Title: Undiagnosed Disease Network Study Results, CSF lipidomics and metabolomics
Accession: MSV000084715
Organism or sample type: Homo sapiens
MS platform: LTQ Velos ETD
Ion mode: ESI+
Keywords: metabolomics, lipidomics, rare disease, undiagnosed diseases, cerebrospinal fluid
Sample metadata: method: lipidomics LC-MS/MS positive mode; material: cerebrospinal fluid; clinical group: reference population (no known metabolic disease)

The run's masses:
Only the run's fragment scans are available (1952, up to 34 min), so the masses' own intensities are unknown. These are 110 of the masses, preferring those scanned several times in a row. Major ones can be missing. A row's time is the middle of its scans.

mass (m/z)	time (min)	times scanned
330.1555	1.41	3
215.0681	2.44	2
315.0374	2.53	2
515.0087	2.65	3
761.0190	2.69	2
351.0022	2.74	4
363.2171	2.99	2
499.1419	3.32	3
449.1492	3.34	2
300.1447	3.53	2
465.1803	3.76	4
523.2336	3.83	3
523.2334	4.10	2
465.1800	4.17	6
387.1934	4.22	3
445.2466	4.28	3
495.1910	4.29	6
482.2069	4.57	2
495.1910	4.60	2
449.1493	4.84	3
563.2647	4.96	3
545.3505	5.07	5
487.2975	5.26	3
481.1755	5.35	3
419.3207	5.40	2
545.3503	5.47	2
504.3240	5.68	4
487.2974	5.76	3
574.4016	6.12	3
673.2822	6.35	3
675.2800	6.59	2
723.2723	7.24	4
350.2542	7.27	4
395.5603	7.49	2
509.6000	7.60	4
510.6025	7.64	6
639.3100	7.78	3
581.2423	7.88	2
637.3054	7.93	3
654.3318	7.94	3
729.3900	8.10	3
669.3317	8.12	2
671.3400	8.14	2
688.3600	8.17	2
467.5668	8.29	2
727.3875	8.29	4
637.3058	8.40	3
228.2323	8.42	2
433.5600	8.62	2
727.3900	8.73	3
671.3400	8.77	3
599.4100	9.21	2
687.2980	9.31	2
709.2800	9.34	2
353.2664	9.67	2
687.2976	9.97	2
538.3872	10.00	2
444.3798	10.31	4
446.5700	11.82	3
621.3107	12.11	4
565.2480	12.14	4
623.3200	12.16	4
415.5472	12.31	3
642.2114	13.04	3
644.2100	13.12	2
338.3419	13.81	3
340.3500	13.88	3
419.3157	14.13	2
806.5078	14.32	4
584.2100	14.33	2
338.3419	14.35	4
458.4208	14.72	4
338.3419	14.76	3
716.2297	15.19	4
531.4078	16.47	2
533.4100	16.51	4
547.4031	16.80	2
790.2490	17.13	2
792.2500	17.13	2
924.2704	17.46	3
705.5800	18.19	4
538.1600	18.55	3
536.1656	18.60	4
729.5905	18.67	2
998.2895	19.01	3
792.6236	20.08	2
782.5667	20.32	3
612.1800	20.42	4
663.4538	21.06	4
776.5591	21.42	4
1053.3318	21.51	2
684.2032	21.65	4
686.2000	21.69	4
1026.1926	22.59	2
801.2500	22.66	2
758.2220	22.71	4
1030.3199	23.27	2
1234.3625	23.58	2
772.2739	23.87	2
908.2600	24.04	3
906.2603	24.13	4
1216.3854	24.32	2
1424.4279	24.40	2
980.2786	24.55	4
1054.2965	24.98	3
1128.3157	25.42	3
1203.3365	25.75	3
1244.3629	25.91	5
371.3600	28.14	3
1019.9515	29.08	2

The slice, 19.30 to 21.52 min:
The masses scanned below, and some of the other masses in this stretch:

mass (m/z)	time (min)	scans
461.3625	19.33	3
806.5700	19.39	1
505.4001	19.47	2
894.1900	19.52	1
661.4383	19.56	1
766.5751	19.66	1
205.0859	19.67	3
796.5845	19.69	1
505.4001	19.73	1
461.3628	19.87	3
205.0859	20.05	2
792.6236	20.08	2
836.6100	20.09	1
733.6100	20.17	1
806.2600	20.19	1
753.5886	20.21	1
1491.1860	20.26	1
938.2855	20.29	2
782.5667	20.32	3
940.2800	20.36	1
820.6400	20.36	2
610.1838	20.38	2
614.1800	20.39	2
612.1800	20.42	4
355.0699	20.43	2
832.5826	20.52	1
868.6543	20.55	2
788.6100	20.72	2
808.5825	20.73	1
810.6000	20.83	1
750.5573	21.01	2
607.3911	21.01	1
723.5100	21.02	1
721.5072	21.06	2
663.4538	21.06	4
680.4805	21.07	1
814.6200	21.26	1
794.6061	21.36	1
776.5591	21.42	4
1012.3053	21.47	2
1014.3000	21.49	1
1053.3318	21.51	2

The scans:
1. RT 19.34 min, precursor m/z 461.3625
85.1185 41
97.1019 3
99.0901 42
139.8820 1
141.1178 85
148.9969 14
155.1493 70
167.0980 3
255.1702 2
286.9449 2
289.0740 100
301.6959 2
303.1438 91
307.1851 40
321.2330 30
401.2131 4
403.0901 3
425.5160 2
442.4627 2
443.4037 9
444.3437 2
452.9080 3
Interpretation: Ion formula C29H49O4+; adduct and structure open. This scan alone may not settle the call. Much of the strong signal is not assigned to this ion.

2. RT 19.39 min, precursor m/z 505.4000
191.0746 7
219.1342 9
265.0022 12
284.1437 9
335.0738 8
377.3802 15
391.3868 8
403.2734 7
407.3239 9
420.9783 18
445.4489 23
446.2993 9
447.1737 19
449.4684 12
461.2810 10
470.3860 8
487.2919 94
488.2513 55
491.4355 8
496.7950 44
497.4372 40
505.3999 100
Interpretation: Best ion formula, uncertain: C30H53N2O4+. This scan alone may not settle the call. Much of the strong signal is not assigned to this ion.

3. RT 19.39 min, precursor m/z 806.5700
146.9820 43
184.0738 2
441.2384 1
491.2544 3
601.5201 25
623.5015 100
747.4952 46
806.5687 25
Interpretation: Probably PC 36:3, C44H82NO8P, as [M+Na]+.
Annotated peaks:
  146.9820 C2H5NaO4P+
  601.5201 C39H69O4+
  747.4952 C41H73NaO8P+
  806.5687 precursor

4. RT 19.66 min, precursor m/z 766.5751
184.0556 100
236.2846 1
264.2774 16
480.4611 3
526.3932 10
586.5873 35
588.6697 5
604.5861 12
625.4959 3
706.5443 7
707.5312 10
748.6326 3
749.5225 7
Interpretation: Best ion formula, uncertain: C44H81NO7P+. This scan alone may not settle the call. Much of the strong signal is not assigned to this ion.

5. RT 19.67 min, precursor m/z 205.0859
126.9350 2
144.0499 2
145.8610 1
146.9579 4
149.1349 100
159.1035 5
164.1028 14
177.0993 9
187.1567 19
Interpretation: Best ion formula, uncertain: C12H13O3+. This scan alone may not settle the call. Much of the strong signal is not assigned to this ion.

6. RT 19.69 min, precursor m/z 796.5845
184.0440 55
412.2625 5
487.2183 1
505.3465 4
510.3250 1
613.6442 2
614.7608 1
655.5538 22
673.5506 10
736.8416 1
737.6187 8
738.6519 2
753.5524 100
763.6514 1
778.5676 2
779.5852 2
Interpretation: Best ion formula, uncertain: C45H83NO8P+. This scan alone may not settle the call.

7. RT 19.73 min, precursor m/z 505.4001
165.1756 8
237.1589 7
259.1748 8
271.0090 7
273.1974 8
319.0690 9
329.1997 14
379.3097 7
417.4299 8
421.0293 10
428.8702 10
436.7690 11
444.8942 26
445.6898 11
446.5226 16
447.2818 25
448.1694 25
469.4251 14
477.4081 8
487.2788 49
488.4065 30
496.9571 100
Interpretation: Best ion formula, uncertain: C30H53N2O4+. This scan alone may not settle the call.

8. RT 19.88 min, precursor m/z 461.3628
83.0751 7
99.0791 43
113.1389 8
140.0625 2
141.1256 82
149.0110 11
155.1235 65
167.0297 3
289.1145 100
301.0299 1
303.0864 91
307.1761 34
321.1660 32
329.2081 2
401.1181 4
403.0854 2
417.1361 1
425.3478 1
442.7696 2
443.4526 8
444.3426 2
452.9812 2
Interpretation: Ion formula C29H49O4+; adduct and structure open. This scan alone may not settle the call. Much of the strong signal is not assigned to this ion.

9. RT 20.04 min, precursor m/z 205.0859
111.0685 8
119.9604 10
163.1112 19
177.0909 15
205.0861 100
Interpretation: Best ion formula, uncertain: C12H13O3+. This scan alone may not settle the call.

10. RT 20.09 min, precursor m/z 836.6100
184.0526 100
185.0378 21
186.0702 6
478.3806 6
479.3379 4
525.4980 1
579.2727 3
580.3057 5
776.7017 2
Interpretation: Best ion formula, uncertain: C44H86NO13+. This scan alone may not settle the call.
Annotated peaks:
  184.0526 C12H8O2+•

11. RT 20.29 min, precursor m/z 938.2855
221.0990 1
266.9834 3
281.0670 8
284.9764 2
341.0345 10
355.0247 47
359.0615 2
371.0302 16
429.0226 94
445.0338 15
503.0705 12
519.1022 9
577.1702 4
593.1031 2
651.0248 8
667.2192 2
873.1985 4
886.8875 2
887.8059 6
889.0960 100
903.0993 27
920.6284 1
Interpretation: Likely siloxane background ion. This scan alone may not settle the call.

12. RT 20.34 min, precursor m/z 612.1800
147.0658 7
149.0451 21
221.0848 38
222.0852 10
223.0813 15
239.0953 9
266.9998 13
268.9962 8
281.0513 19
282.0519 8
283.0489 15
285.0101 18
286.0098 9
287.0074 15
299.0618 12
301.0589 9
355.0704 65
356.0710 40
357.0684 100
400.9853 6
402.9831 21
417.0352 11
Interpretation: Small ions: 149.0451 C5H9O5+, 147.0658 C6H11O4+.

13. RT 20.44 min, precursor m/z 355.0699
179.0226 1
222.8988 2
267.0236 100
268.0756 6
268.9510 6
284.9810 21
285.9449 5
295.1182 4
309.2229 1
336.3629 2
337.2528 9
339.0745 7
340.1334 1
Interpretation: Likely siloxane background ion. This scan alone may not settle the call.

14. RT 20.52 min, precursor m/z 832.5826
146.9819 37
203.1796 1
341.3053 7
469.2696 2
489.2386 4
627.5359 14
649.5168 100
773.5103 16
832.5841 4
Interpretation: Tentatively the lipid PC 38:4 (C46H84NO8P, [M+Na]+).
Annotated peaks:
  146.9819 C2H5NaO4P+
  341.3053 C21H41O3+
  489.2386 C25H39NaO6P+
  627.5359 C41H71O4+
  773.5103 C43H75NaO8P+
  832.5841 precursor

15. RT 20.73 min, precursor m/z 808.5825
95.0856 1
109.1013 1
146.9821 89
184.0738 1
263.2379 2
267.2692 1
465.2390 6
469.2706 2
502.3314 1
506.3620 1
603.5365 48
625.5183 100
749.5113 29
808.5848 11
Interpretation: Best ion formula, uncertain: C44H84NNaO8P+.
Annotated peaks:
  146.9821 C2H5NaO4P+
  465.2390 C23H39NaO6P+
  603.5365 C39H71O4+
  749.5113 C41H75NaO8P+
  808.5848 precursor

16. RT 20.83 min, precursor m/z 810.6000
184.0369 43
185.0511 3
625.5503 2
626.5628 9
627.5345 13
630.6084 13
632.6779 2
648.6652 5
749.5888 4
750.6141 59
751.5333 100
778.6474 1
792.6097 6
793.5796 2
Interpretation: Ion formula C46H85NO8P+; adduct and structure open. This scan alone may not settle the call.

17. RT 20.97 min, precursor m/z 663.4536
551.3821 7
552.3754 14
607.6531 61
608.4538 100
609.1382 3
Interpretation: Ion formula C42H64O4P+; adduct and structure open. This scan alone may not settle the call. Much of the strong signal is not assigned to this ion.

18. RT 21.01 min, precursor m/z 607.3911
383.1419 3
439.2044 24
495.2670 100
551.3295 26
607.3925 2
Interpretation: C38H56O4P+; most likely C38H55O4P as [M+H]+. No structure assigned. Class: Organic phosphoric acids and derivatives.
Ranked candidates for C38H55O4P [M+H]+:
  CC(C)(C)c1ccc(OP(=O)(Oc2ccc(C(C)(C)C)cc2C(C)(C)C)Oc2ccc(C(C)(C)C)cc2C(C)(C)C)cc1 (in silico) (0.16)
  (2-tert-butylphenyl) bis(2,4-ditert-butylphenyl) phosphate, CC(C)(C)c1ccc(OP(=O)(Oc2ccccc2C(C)(C)C)Oc2ccc(C(C)(C)C)cc2C(C)(C)C)c(C(C)(C)C)c1 (0.04)
  none of these (0.80)
Annotated peaks:
  439.2044 C26H32O4P+
  495.2670 C30H40O4P+
  551.3295 C34H48O4P+
  607.3925 precursor

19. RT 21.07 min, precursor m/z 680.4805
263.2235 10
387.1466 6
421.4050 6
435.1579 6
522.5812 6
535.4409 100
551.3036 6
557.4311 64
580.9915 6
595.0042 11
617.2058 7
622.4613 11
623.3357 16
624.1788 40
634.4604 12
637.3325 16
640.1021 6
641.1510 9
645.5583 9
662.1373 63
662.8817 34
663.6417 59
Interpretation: Best ion formula, uncertain: C42H67NO4P+. This ion alone may not settle the call.

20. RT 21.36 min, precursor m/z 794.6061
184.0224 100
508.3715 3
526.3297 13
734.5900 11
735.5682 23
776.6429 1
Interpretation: Best ion formula, uncertain: C46H85NO7P+. This scan alone may not settle the call.

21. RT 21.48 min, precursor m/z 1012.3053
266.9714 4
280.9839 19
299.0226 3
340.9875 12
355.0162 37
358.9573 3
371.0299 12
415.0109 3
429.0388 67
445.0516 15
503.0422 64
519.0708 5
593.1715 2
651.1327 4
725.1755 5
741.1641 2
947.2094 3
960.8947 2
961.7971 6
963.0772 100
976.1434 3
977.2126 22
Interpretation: Likely siloxane background ion. This scan alone may not settle the call.

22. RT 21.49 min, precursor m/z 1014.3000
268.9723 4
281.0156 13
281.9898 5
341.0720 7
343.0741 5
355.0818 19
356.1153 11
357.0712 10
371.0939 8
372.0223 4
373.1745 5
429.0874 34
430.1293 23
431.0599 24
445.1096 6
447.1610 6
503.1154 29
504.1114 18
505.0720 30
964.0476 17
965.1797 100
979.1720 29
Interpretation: Likely siloxane background ion. This scan alone may not settle the call.

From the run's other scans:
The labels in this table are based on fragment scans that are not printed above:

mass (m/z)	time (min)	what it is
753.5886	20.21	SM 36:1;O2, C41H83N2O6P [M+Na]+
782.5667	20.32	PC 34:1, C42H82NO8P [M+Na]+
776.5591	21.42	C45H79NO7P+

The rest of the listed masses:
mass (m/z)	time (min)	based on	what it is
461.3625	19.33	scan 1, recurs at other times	probably C29H49O4+ (the spectrum may be mixed) (perhaps background, or a peak's tail)
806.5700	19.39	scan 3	likely PC 36:3, C44H82NO8P [M+Na]+
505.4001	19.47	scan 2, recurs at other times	tentatively C30H53N2O4+ (the spectrum may be mixed) (perhaps background, or a peak's tail)
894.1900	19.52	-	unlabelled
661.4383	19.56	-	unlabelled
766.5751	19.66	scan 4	tentatively C44H81NO7P+ (the spectrum may be mixed)
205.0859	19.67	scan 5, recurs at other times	tentatively C12H13O3+ (the spectrum may be mixed) (perhaps background, or a peak's tail)
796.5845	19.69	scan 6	tentatively C45H83NO8P+
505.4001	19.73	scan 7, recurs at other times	tentatively C30H53N2O4+ (perhaps background, or a peak's tail)
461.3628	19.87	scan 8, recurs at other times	probably C29H49O4+ (the spectrum may be mixed) (perhaps background, or a peak's tail)
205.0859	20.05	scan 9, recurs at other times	tentatively C12H13O3+ (perhaps background, or a peak's tail)
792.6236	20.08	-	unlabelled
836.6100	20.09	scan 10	tentatively C44H86NO13+
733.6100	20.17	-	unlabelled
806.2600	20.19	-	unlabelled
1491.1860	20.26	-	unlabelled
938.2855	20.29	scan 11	probably a siloxane background ion
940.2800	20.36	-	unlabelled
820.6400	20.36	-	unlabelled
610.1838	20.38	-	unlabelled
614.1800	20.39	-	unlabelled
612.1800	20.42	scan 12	unlabelled
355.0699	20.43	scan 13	probably a siloxane background ion
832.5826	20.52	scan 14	tentatively PC 38:4, C46H84NO8P [M+Na]+
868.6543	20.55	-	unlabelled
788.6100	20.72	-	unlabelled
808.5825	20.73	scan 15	tentatively C44H84NNaO8P+
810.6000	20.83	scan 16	probably C46H85NO8P+
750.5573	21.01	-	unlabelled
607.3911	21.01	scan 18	probably C38H55O4P [M+H]+
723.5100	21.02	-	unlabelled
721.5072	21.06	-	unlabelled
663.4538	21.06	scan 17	probably C42H64O4P+ (the spectrum may be mixed)
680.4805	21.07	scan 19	tentatively C42H67NO4P+
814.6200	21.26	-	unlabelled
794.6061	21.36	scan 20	tentatively C46H85NO7P+
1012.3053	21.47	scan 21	probably a siloxane background ion
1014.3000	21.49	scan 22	probably a siloxane background ion
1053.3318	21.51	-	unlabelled